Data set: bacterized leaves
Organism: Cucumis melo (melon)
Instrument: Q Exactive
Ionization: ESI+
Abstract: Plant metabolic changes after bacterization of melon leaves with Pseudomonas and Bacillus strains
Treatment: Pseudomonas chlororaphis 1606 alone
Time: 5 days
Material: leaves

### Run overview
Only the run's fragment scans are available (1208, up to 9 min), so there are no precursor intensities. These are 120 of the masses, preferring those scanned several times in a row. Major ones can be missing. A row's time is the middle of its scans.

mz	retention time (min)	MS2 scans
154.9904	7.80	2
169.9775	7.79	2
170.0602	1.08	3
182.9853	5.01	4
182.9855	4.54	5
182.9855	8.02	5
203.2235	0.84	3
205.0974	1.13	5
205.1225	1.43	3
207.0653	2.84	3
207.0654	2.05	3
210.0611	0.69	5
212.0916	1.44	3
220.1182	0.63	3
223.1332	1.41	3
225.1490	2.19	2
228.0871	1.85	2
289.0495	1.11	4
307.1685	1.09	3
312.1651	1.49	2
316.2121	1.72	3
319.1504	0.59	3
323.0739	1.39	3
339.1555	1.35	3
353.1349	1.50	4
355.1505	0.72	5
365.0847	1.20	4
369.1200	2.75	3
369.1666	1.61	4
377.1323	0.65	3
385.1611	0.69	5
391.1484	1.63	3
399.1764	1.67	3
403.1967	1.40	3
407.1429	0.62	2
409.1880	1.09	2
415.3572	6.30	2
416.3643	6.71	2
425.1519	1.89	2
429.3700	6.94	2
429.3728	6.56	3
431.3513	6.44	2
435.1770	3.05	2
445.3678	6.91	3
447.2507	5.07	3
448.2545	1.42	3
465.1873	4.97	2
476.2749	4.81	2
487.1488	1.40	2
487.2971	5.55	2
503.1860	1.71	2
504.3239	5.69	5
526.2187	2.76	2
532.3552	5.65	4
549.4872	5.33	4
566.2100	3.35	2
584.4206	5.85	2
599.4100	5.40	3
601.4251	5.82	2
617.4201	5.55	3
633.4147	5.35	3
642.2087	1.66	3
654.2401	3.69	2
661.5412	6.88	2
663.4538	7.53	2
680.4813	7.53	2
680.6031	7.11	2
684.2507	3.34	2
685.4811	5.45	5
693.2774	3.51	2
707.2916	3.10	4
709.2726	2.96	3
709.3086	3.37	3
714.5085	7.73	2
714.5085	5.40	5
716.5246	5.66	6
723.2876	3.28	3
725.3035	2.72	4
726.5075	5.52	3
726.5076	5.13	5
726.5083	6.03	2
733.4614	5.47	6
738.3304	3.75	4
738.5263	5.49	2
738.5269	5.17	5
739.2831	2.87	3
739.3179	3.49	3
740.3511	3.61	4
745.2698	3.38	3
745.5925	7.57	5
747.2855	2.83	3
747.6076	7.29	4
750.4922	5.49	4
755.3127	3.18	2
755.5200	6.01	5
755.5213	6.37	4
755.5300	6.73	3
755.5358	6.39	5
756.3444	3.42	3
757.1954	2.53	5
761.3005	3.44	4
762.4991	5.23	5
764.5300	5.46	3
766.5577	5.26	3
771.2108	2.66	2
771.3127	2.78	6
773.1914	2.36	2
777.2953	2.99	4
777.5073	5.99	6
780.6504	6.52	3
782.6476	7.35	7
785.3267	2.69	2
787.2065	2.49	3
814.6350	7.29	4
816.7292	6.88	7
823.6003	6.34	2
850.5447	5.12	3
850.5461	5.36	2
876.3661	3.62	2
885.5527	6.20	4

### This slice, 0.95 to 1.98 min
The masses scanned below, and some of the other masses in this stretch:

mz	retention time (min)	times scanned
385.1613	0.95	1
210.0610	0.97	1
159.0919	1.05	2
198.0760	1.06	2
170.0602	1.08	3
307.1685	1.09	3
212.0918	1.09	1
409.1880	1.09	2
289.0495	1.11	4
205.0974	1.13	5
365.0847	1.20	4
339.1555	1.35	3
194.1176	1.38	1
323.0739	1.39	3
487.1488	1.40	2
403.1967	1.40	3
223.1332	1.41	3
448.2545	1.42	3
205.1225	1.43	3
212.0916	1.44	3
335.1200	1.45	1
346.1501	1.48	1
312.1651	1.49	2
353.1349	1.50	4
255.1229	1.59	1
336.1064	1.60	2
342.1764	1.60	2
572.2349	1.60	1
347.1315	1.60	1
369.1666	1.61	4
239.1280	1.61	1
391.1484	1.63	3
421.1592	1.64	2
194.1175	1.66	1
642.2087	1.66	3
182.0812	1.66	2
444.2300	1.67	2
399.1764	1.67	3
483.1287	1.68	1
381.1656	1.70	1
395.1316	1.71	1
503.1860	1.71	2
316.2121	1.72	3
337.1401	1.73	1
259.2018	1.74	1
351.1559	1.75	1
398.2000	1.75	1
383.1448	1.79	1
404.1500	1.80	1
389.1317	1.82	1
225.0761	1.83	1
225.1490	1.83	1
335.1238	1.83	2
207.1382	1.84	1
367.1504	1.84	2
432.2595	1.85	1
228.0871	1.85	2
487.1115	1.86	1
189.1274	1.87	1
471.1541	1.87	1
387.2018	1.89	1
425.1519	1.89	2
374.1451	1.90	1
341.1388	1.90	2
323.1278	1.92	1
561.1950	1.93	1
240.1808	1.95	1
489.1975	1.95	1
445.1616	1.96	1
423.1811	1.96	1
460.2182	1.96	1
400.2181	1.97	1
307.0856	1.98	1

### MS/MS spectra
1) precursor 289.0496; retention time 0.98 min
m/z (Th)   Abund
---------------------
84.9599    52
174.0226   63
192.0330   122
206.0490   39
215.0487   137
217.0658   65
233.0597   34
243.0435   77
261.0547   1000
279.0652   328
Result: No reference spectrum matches. No formula scored well. Neutral losses: CO to 261.0547, C2H2O3 to 215.0487.

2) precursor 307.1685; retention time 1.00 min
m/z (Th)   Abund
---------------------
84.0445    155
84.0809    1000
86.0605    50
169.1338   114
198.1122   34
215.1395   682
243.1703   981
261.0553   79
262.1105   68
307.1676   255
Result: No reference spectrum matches. Tentative formulas, best first: C13H27N2O4S+, score 0.77. If right, neutral C13H26N2O4S, [M+H]+. Under C13H27N2O4S+: assigned product ions: 262.1105 C11H20NO4S+, 243.1703 C12H23N2O3+, 215.1395 C10H19N2O3+, 169.1338 C9H17N2O+, 86.0605 C4H8NO+, 84.0809 C5H10N+, 84.0445 C4H6NO+.

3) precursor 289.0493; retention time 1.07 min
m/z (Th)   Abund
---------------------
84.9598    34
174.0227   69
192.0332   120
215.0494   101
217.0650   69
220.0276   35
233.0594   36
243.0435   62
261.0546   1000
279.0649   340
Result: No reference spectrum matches. No formula scored well. Neutral losses: CO to 261.0546, C2H2O3 to 215.0494.

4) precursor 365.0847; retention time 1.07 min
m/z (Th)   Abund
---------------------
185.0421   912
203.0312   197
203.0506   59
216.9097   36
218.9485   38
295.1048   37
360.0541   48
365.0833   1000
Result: [M+Na]+ of C15H18O9; probably Caffeic acid hexoside, O=C(C=Cc1ccc(O)c(O)c1)OC1OC(CO)C(O)C(O)C1O or a near isomer.
Structure candidates for C15H18O9 [M+Na]+, most likely first:
  Caffeic acid hexoside, O=C(C=Cc1ccc(O)c(O)c1)OC1OC(CO)C(O)C(O)C1O (32%)
  Glucocaffeic acid, O=C(O)C=Cc1ccc(OC2OC(CO)C(O)C(O)C2O)c(O)c1 (6%)
  Caffeic acid 3-glucoside, O=C(O)C=Cc1ccc(O)c(OC2OC(CO)C(O)C(O)C2O)c1 (5%)
  O=C(O)C(=Cc1ccc(O)cc1)OC1OC(CO)C(O)C(O)C1O (4%)
  other (53%)
Peaks:
  185.0421 C6H10NaO5+
  203.0312 C9H8NaO4+
  365.0833 C15H18NaO9+ (precursor)

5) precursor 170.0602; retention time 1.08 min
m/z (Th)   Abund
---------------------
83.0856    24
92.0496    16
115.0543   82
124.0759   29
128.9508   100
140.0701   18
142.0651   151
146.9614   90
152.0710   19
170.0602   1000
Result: Composition C11H8NO+; not identified further.

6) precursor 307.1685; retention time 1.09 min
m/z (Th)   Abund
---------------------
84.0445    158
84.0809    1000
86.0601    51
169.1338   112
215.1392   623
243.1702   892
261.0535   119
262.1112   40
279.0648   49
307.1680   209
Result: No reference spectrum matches. Tentative formulas, best first: C13H27N2O4S+, score 0.77. If right, neutral C13H26N2O4S, [M+H]+. Under C13H27N2O4S+: peaks explained: 262.1112 C11H20NO4S+, 243.1702 C12H23N2O3+, 215.1392 C10H19N2O3+, 169.1338 C9H17N2O+, 86.0601 C4H8NO+, 84.0809 C5H10N+, 84.0445 C4H6NO+.

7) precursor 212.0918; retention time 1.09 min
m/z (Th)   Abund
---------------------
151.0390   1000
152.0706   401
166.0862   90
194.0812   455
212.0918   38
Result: Likely formula C10H13NO4 ([M+H]+, ion C10H14NO4+).
Structure candidates for C10H13NO4 [M+H]+, most likely first:
  Bryonamide B, COc1cc(C(=O)NCCO)ccc1O (8%)
  COc1ccc(O)cc1C(=O)NCCO (in silico) (3%)
  other (89%)
Peaks:
  151.0390 C8H7O3+ (loss of C2H7NO)
  152.0706 C8H10NO2+ (loss of C2H4O2)
  166.0862 C9H12NO2+ (loss of CH2O2)
  194.0812 C10H12NO3+ (loss of H2O)
  212.0918 C10H14NO4+ (precursor)

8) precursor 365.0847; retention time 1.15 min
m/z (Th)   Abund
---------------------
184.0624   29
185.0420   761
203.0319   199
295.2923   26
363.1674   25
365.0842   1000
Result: Likely formula C15H18O9 ([M+Na]+, ion C15H18NaO9+).
Structure candidates for C15H18O9 [M+Na]+, most likely first:
  Caffeic acid 3-glucoside, O=C(O)C=Cc1ccc(O)c(OC2OC(CO)C(O)C(O)C2O)c1 (15%)
  Glucocaffeic acid, O=C(O)C=Cc1ccc(OC2OC(CO)C(O)C(O)C2O)c(O)c1 (5%)
  O=C(O)C(=Cc1ccc(O)cc1)OC1OC(CO)C(O)C(O)C1O (4%)
  other (76%)
Peaks:
  185.0420 C6H10NaO5+
  203.0319 C9H8NaO4+
  365.0842 C15H18NaO9+ (precursor)

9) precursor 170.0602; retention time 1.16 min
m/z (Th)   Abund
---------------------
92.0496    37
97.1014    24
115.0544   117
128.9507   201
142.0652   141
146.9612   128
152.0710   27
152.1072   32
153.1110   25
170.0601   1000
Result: Tentatively Indoleacrylic acid, O=C(O)C=Cc1c[nH]c2ccccc12 (C11H9NO2, [M+H-H2O]+).

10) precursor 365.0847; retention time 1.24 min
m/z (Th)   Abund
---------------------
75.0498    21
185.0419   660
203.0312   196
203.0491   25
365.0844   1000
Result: [M+Na]+ of C15H18O9; probably Caffeic acid hexoside, O=C(C=Cc1ccc(O)c(O)c1)OC1OC(CO)C(O)C(O)C1O or a near isomer.
Structure candidates for C15H18O9 [M+Na]+, most likely first:
  Caffeic acid hexoside, O=C(C=Cc1ccc(O)c(O)c1)OC1OC(CO)C(O)C(O)C1O (32%)
  Glucocaffeic acid, O=C(O)C=Cc1ccc(OC2OC(CO)C(O)C(O)C2O)c(O)c1 (6%)
  Caffeic acid 3-glucoside, O=C(O)C=Cc1ccc(O)c(OC2OC(CO)C(O)C(O)C2O)c1 (5%)
  O=C(O)C(=Cc1ccc(O)cc1)OC1OC(CO)C(O)C(O)C1O (4%)
  other (53%)
Peaks:
  185.0419 C6H10NaO5+
  203.0312 C9H8NaO4+
  365.0844 C15H18NaO9+ (precursor)

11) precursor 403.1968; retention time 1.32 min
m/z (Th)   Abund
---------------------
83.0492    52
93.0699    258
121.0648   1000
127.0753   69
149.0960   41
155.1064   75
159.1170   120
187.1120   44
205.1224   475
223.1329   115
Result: Likely formula C19H30O9 ([M+H]+, ion C19H31O9+).
Peaks:
  83.0492 C5H7O+
  93.0699 C7H9+
  121.0648 C8H9O+
  127.0753 C7H11O2+
  149.0960 C10H13O+
  155.1064 C9H15O2+
  159.1170 C12H15+
  187.1120 C13H15O+
  205.1224 C13H17O2+
  223.1329 C13H19O3+

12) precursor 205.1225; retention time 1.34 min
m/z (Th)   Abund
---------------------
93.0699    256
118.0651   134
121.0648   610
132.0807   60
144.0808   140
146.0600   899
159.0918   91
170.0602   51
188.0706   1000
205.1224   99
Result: Composition C13H17O2+; not identified further. A better scan would help confirm this. Much of the strong signal is not assigned to this ion.

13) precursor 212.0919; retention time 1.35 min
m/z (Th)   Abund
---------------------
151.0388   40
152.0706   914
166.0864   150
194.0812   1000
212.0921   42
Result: Likely formula C10H13NO4 ([M+H]+, ion C10H14NO4+).
Peaks:
  151.0388 C8H7O3+ (loss of C2H7NO)
  152.0706 C8H10NO2+ (loss of C2H4O2)
  166.0864 C9H12NO2+ (loss of CH2O2)
  194.0812 C10H12NO3+ (loss of H2O)
  212.0921 C10H14NO4+ (precursor)

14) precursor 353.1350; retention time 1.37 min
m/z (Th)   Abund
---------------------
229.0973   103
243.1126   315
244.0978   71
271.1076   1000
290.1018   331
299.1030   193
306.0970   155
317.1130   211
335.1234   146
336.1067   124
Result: Likely formula C16H20N2O7 ([M+H]+, ion C16H21N2O7+).
Peaks:
  229.0973 C13H13N2O2+
  243.1126 C14H15N2O2+
  244.0978 C14H14NO3+
  271.1076 C15H15N2O3+
  290.1018 C15H16NO5+ (loss of CH5NO2)
  299.1030 C16H15N2O4+ (loss of 3 H2O)
  306.0970 C15H16NO6+ (loss of CH5NO)
  317.1130 C16H17N2O5+ (loss of 2 H2O)
  335.1234 C16H19N2O6+ (loss of H2O)
  336.1067 C16H18NO7+ (loss of NH3)

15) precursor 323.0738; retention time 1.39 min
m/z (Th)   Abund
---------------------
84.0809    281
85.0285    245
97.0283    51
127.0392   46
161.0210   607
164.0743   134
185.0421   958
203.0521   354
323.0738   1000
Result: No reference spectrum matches. No formula scored well. Neutral losses: C6H10O5 to 161.0210. By mass alone: 97.0283 C5H5O2+, 85.0285 C4H5O2+, 84.0809 C5H10N+. Commonly read as 84.0809 (lysine or pipecolate immonium), though other structures fit.

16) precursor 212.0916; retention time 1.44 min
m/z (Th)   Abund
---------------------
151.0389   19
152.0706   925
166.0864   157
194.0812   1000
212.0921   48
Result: Likely formula C10H13NO4 ([M+H]+, ion C10H14NO4+).
Peaks:
  152.0706 C8H10NO2+ (loss of C2H4O2)
  166.0864 C9H12NO2+ (loss of CH2O2)
  194.0812 C10H12NO3+ (loss of H2O)
  212.0921 C10H14NO4+ (precursor)

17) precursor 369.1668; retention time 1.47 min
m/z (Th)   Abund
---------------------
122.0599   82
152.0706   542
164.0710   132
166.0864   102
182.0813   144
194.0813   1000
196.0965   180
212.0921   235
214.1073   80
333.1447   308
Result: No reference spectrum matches. Tentative formulas, best first: C17H25N2O7+, score 0.13. Neutral losses: 2 H2O to 333.1447, C8H13NO5 to 166.0864. By mass alone: 152.0706 C8H10NO2+, 122.0599 C7H8NO+.

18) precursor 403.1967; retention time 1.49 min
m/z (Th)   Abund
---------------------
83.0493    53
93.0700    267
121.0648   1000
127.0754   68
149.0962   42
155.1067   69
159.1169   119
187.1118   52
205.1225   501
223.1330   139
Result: Likely formula C19H30O9 ([M+H]+, ion C19H31O9+).
Peaks:
  83.0493 C5H7O+
  93.0700 C7H9+
  121.0648 C8H9O+
  127.0754 C7H11O2+
  149.0962 C10H13O+
  155.1067 C9H15O2+
  159.1169 C12H15+
  187.1118 C13H15O+
  205.1225 C13H17O2+
  223.1330 C13H19O3+

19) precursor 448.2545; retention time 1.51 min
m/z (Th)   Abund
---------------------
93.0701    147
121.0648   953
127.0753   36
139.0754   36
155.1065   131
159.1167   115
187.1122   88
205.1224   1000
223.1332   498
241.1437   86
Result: Best ion formula, uncertain: C21H38NO9+.
Peaks:
  93.0701 C7H9+
  121.0648 C8H9O+
  155.1065 C9H15O2+
  159.1167 C12H15+
  187.1122 C13H15O+
  205.1224 C13H17O2+
  223.1332 C13H19O3+
  241.1437 C13H21O4+

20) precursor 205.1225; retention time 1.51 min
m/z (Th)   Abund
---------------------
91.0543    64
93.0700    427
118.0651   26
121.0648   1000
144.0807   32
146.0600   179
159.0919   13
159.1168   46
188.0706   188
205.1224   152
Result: Composition C13H17O2+; not identified further. A better scan would help confirm this.
Peaks:
  91.0543 C7H7+
  93.0700 C7H9+
  121.0648 C8H9O+ (loss of C5H8O)
  159.1168 C12H15+ (loss of CH2O2)
  205.1224 C13H17O2+ (precursor)

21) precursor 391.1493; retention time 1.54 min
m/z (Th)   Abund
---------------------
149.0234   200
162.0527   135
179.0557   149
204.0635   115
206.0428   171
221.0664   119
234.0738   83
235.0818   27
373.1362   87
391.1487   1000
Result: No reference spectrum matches. Tentative formulas, best first: C15H29NaO8P+, score 0.70; C19H23N2O7+, score 0.29. If right, neutral C15H29O8P, [M+Na]+.

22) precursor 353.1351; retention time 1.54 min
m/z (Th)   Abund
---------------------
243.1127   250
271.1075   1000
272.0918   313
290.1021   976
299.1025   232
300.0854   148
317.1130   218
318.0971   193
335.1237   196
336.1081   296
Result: Likely formula C16H20N2O7 ([M+H]+, ion C16H21N2O7+).
Peaks:
  243.1127 C14H15N2O2+
  271.1075 C15H15N2O3+
  272.0918 C15H14NO4+
  290.1021 C15H16NO5+ (loss of CH5NO2)
  299.1025 C16H15N2O4+ (loss of 3 H2O)
  317.1130 C16H17N2O5+ (loss of 2 H2O)
  318.0971 C16H16NO6+ (loss of H2O + NH3)
  335.1237 C16H19N2O6+ (loss of H2O)
  336.1081 C16H18NO7+ (loss of NH3)

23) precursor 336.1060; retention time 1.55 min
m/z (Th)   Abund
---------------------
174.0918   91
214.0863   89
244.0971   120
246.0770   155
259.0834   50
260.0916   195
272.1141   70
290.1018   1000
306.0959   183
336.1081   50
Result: Likely formula C16H17NO7 ([M+H]+, ion C16H18NO7+).
Structure candidates for C16H17NO7 [M+H]+, most likely first:
  Salfredin A7, CC(C(=O)O)C1Cc2c(cc3c(c2O)CN(C(C)C(=O)O)C3=O)O1 (13%)
  CCN1C(=O)c2c(cc3c(c2O)OCO3)C2=CC(O)C(O)C(O)C21 (3%)
  other (84%)
Peaks:
  174.0918 C11H12NO+
  214.0863 C13H12NO2+
  244.0971 C14H14NO3+ (loss of C2H4O4)
  246.0770 C13H12NO4+ (loss of C3H6O3)
  260.0916 C14H14NO4+ (loss of C2H4O3)
  290.1018 C15H16NO5+ (loss of CH2O2)
  336.1081 C16H18NO7+ (precursor)

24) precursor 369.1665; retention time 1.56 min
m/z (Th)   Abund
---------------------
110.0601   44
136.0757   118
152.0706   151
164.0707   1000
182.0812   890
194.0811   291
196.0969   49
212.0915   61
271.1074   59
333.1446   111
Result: Best ion formula, uncertain: C17H25N2O7+. This ion alone may not settle the call.
Peaks:
  110.0601 C6H8NO+
  136.0757 C8H10NO+
  152.0706 C8H10NO2+
  164.0707 C9H10NO2+
  182.0812 C9H12NO3+
  194.0811 C10H12NO3+
  196.0969 C10H14NO3+
  212.0915 C10H14NO4+
  271.1074 C15H15N2O3+
  333.1446 C17H21N2O5+ (loss of 2 H2O)

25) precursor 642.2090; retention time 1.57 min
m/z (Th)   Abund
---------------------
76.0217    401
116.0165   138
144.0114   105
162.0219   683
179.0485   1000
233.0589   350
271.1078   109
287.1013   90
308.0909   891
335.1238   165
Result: Best ion formula, uncertain: C26H36N5O12S+.
Peaks:
  76.0217 C2H6NS+
  116.0165 C4H6NOS+
  144.0114 C5H6NO2S+
  162.0219 C5H8NO3S+

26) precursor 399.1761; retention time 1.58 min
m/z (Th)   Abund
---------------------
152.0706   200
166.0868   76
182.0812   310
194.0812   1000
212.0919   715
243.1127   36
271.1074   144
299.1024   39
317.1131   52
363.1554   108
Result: Best ion formula, uncertain: C18H27N2O8+.
Peaks:
  152.0706 C8H10NO2+
  166.0868 C9H12NO2+
  182.0812 C9H12NO3+
  194.0812 C10H12NO3+
  212.0919 C10H14NO4+
  271.1074 C15H15N2O3+
  317.1131 C16H17N2O5+
  363.1554 C18H23N2O6+ (loss of 2 H2O)

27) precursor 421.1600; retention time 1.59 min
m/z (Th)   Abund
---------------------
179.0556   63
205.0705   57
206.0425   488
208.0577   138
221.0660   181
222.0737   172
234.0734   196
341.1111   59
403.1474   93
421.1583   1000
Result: Best ion formula, uncertain: C18H26N2NaO8+.
Peaks:
  179.0556 C6H11O6+
  205.0705 C8H13O6+
  206.0425 C8H9NNaO4+
  208.0577 C8H11NNaO4+
  221.0660 C8H13O7+
  222.0737 C9H13NNaO4+
  234.0734 C10H13NNaO4+
  403.1474 C18H24N2NaO7+ (loss of H2O)
  421.1583 C18H26N2NaO8+ (precursor)

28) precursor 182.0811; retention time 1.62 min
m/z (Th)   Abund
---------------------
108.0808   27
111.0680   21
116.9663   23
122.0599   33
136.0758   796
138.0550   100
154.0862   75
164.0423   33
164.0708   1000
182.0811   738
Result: Composition C9H12NO3+; not identified further.
Peaks:
  136.0758 C8H10NO+ (loss of CH2O2)
  138.0550 C7H8NO2+ (loss of C2H4O)
  154.0862 C8H12NO2+ (loss of CO)
  164.0708 C9H10NO2+ (loss of H2O)
  182.0811 C9H12NO3+ (precursor)

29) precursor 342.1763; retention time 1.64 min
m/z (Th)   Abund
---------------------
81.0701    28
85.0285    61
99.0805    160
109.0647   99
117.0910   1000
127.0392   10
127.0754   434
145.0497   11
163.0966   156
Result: Likely formula C13H24O9 ([M+NH4]+, ion C13H28NO9+).
Peaks:
  85.0285 C4H5O2+
  99.0805 C6H11O+
  109.0647 C7H9O+
  117.0910 C6H13O2+
  127.0754 C7H11O2+
  163.0966 C7H15O4+

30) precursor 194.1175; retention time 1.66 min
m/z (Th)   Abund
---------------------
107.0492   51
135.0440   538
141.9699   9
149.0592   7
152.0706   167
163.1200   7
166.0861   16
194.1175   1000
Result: Composition C11H16NO2+; not identified further.
Structure candidates for C11H16NO2 [M]+, most likely first:
  (4-carboxyphenyl)methyl-trimethylazanium, C[N+](C)(C)Cc1ccc(C(=O)O)cc1 (15%)
  C[N+](C)(C)CC(=O)c1ccc(O)cc1 (in silico) (7%)
  other (78%)
Peaks:
  107.0492 C7H7O+ (loss of C4H9NO)
  135.0440 C8H7O2+ (loss of C3H9N)
  152.0706 C8H10NO2+ (loss of C3H6)
  194.1175 C11H16NO2+ (precursor)

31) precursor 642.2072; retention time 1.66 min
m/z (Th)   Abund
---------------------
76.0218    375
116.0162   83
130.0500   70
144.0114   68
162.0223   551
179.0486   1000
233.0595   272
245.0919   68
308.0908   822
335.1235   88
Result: Best ion formula, uncertain: C26H36N5O12S+. Class: Carboxylic acids and derivatives.
Peaks:
  76.0218 C2H6NS+
  116.0162 C4H6NOS+
  130.0500 C5H8NO3+
  144.0114 C5H6NO2S+
  162.0223 C5H8NO3S+

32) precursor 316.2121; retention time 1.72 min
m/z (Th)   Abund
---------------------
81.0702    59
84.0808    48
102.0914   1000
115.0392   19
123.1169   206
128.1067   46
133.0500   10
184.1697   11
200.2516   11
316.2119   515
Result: Likely formula C16H29NO5 ([M+H]+, ion C16H30NO5+).
Structure candidates for C16H29NO5 [M+H]+, most likely first:
  COC(=O)CCC(=O)OCCN1C(C)(C)CC(O)CC1(C)C (11%)
  CC1(C)CC(OC(=O)CCCC(=O)O)CC(C)(C)N1CCO (in silico) (3%)
  COC(=O)CCC(=O)OC1CC(C)(C)N(CCO)C(C)(C)C1 (in silico) (3%)
  other (83%)
Peaks:
  81.0702 C6H9+
  84.0808 C5H10N+
  102.0914 C5H12NO+
  123.1169 C9H15+
  128.1067 C7H14NO+
  316.2119 C16H30NO5+ (precursor)

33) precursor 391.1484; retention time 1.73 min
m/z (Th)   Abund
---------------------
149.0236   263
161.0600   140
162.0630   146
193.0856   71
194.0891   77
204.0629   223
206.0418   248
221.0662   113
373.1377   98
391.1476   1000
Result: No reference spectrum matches. No formula scored well. Neutral losses: H2O to 373.1377.

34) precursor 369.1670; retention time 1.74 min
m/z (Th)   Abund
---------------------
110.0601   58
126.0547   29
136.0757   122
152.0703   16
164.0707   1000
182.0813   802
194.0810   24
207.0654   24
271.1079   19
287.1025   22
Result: Best ion formula, uncertain: C17H25N2O7+. This ion alone may not settle the call.
Peaks:
  110.0601 C6H8NO+
  136.0757 C8H10NO+
  164.0707 C9H10NO2+
  182.0813 C9H12NO3+

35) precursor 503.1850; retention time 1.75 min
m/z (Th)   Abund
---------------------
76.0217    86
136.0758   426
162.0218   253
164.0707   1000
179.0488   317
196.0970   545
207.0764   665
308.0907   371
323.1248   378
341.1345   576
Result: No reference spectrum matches. Tentative formulas, best first: C25H31N2O7S+, score 0.64. Under C25H31N2O7S+: assigned product ions: 341.1345 C15H21N2O7+, 323.1248 C15H19N2O6+, 308.0907 C18H14NO4+, 207.0764 C10H11N2O3+, 196.0970 C10H14NO3+, 164.0707 C9H10NO2+, 162.0218 C5H8NO3S+, 136.0758 C8H10NO+, 76.0217 C2H6NS+.

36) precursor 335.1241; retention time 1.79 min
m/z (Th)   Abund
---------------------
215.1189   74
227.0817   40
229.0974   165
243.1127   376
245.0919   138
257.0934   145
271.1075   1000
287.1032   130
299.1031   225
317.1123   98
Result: Composition C16H19N2O6+; not identified further.
Peaks:
  215.1189 C13H15N2O+
  229.0974 C13H13N2O2+
  243.1127 C14H15N2O2+ (loss of C2H4O4)
  245.0919 C13H13N2O3+ (loss of C3H6O3)
  271.1075 C15H15N2O3+ (loss of CH2O2 + H2O)
  287.1032 C15H15N2O4+ (loss of CH4O2)
  299.1031 C16H15N2O4+ (loss of 2 H2O)
  317.1123 C16H17N2O5+ (loss of H2O)

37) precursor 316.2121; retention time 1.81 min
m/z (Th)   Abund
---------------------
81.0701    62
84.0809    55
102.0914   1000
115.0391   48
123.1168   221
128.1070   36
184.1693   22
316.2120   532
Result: Likely formula C16H29NO5 ([M+H]+, ion C16H30NO5+).
Structure candidates for C16H29NO5 [M+H]+, most likely first:
  COC(=O)CCC(=O)OCCN1C(C)(C)CC(O)CC1(C)C (11%)
  CC1(C)CC(OC(=O)CCCC(=O)O)CC(C)(C)N1CCO (in silico) (3%)
  COC(=O)CCC(=O)OC1CC(C)(C)N(CCO)C(C)(C)C1 (in silico) (3%)
  other (83%)
Peaks:
  81.0701 C6H9+
  84.0809 C5H10N+
  102.0914 C5H12NO+
  115.0391 C5H7O3+
  123.1168 C9H15+
  316.2120 C16H30NO5+ (precursor)

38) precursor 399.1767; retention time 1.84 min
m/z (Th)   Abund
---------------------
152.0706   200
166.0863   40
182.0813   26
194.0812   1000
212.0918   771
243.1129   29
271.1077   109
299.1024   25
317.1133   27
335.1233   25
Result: Likely formula C18H26N2O8 ([M+H]+, ion C18H27N2O8+).
Peaks:
  152.0706 C8H10NO2+
  166.0863 C9H12NO2+
  194.0812 C10H12NO3+
  212.0918 C10H14NO4+
  271.1077 C15H15N2O3+

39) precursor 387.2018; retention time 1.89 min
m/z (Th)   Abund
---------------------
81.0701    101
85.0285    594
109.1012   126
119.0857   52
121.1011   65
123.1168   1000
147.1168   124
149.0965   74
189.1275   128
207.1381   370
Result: Likely formula C19H30O8 ([M+H]+, ion C19H31O8+).
Structure candidates for C19H30O8 [M+H]+, most likely first:
  CC(=O)C=C(O)C1=C(C)CC(OC2OC(CO)C(O)C(O)C2O)CC1(C)C (32%)
  CC(=O)C=CC12OC1(C)CC(OC1OC(CO)C(O)C(O)C1O)CC2(C)C (11%)
  Citroside A, CC(=O)C=C=C1C(C)(C)CC(O)CC1(C)OC1OC(CO)C(O)C(O)C1O (4%)
  other (53%)
Peaks:
  81.0701 C6H9+
  85.0285 C4H5O2+
  109.1012 C8H13+
  119.0857 C9H11+
  121.1011 C9H13+
  123.1168 C9H15+
  147.1168 C11H15+
  149.0965 C10H13O+
  189.1275 C13H17O+
  207.1381 C13H19O2+

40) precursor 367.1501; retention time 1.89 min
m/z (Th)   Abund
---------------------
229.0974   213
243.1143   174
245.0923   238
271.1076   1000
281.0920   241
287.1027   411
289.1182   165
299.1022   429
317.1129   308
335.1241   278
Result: Likely formula C17H22N2O7 ([M+H]+, ion C17H23N2O7+).
Peaks:
  229.0974 C13H13N2O2+
  245.0923 C13H13N2O3+
  271.1076 C15H15N2O3+
  281.0920 C16H13N2O3+
  287.1027 C15H15N2O4+
  289.1182 C15H17N2O4+ (loss of C2H6O3)
  299.1022 C16H15N2O4+
  317.1129 C16H17N2O5+
  335.1241 C16H19N2O6+ (loss of CH4O)

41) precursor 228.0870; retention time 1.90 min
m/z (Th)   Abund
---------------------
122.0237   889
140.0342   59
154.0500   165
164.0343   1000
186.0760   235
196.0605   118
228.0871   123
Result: Likely formula C10H13NO5 ([M+H]+, ion C10H14NO5+).
Peaks:
  122.0237 C6H4NO2+
  140.0342 C6H6NO3+ (loss of C4H8O2)
  154.0500 C7H8NO3+ (loss of C3H6O2)
  164.0343 C8H6NO3+
  186.0760 C8H12NO4+ (loss of C2H2O)
  196.0605 C9H10NO4+ (loss of CH4O)
  228.0871 C10H14NO5+ (precursor)

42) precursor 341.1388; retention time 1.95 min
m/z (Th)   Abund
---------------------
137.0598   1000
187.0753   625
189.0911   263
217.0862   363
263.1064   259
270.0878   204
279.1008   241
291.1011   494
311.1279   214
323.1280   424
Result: Composition C20H21O5+; not identified further.
Peaks:
  137.0598 C8H9O2+
  187.0753 C12H11O2+
  189.0911 C12H13O2+
  217.0862 C13H13O3+
  263.1064 C18H15O2+ (loss of C2H6O3)
  270.0878 C16H14O4+•
  279.1008 C18H15O3+ (loss of C2H6O2)
  291.1011 C19H15O3+
  311.1279 C19H19O4+ (loss of CH2O)
  323.1280 C20H19O4+ (loss of H2O)

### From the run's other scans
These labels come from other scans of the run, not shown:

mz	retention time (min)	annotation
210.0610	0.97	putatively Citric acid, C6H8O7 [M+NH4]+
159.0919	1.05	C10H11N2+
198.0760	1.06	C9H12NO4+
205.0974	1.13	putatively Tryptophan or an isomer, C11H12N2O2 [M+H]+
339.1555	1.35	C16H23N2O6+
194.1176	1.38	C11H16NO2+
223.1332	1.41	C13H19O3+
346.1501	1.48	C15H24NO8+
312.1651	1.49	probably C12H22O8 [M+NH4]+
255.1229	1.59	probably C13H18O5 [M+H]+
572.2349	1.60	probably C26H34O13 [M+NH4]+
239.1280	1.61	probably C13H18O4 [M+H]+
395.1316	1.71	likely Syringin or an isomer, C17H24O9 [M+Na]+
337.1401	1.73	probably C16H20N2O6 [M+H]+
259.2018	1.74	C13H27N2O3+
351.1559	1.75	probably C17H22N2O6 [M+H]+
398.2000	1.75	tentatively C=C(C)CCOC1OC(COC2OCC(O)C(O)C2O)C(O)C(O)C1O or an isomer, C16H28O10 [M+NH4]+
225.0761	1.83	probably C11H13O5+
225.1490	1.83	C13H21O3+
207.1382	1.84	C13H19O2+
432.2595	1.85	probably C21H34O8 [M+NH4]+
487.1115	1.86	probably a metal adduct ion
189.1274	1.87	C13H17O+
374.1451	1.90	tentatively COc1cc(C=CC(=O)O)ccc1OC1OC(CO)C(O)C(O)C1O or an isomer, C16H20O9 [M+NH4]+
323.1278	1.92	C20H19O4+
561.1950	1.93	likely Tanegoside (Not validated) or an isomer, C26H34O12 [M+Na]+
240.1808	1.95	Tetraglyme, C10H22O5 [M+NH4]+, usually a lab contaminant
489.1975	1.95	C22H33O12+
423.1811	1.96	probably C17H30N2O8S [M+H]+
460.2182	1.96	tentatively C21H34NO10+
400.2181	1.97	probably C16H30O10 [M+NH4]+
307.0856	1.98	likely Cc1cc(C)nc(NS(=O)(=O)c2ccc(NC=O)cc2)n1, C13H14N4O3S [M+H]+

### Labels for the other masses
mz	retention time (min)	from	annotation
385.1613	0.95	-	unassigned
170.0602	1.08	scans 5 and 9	tentatively Indoleacrylic acid, C11H9NO2 [M+H-H2O]+
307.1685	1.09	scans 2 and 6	unassigned
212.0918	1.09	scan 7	probably C10H13NO4 [M+H]+
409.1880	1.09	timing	probably [2M+H]+ of the molecule that gives 205.0974 (putatively Tryptophan or an isomer)
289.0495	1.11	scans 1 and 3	unassigned
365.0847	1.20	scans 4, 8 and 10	likely Caffeic acid hexoside or an isomer, C15H18O9 [M+Na]+
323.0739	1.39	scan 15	unassigned
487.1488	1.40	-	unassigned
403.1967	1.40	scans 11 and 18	probably C19H30O9 [M+H]+
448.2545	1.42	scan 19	tentatively C21H38NO9+
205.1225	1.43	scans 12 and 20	probably C13H17O2+ (the spectrum may be mixed)
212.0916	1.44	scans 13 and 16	probably C10H13NO4 [M+H]+
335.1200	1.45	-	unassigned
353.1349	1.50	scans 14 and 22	probably C16H20N2O7 [M+H]+
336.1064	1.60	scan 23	probably C16H17NO7 [M+H]+
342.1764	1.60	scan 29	probably C13H24O9 [M+NH4]+
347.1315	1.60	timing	probably [M+Na]+ of the molecule that gives 342.1764 (C13H24O9)
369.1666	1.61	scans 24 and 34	tentatively C17H25N2O7+
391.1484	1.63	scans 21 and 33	unassigned
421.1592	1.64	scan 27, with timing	probably [M+Na]+ of the molecule that gives 399.1764 (C18H26N2O8)
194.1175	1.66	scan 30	C11H16NO2+
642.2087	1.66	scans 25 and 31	tentatively C26H36N5O12S+
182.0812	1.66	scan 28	C9H12NO3+
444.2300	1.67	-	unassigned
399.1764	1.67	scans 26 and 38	probably C18H26N2O8 [M+H]+
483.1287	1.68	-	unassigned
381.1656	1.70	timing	probably [M+H-H2O]+ of the molecule that gives 399.1764 (C18H26N2O8)
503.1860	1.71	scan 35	unassigned
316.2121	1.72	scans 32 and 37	probably C16H29NO5 [M+H]+
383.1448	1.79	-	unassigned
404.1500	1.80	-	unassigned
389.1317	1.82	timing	probably [M+Na]+ of the molecule that gives 367.1504 (C17H22N2O7)
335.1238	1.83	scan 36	C16H19N2O6+
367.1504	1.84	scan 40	probably C17H22N2O7 [M+H]+
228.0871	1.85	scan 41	probably C10H13NO5 [M+H]+
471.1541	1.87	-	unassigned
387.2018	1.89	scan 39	probably C19H30O8 [M+H]+
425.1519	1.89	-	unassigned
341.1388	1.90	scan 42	C20H21O5+
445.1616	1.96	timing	probably [M+Na]+ of the molecule that gives 423.1811 (C17H30N2O8S)

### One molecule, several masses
- At 1.13 min, 2 masses probably come from one molecule, putatively Tryptophan or an isomer (C11H12N2O2): 205.0974 [M+H]+ and 409.1880 [2M+H]+.
- At 1.60 min, 2 masses probably come from one molecule, C13H24O9: 342.1764 [M+NH4]+ and 347.1315 [M+Na]+.
- At 1.67 min, 3 masses probably come from one molecule, C18H26N2O8: 399.1764 [M+H]+, 421.1592 [M+Na]+ and 381.1656 [M+H-H2O]+.
- At 1.84 min, 2 masses probably come from one molecule, C17H22N2O7: 367.1504 [M+H]+ and 389.1317 [M+Na]+.
- At 1.96 min, 2 masses probably come from one molecule, C17H30N2O8S: 423.1811 [M+H]+ and 445.1616 [M+Na]+.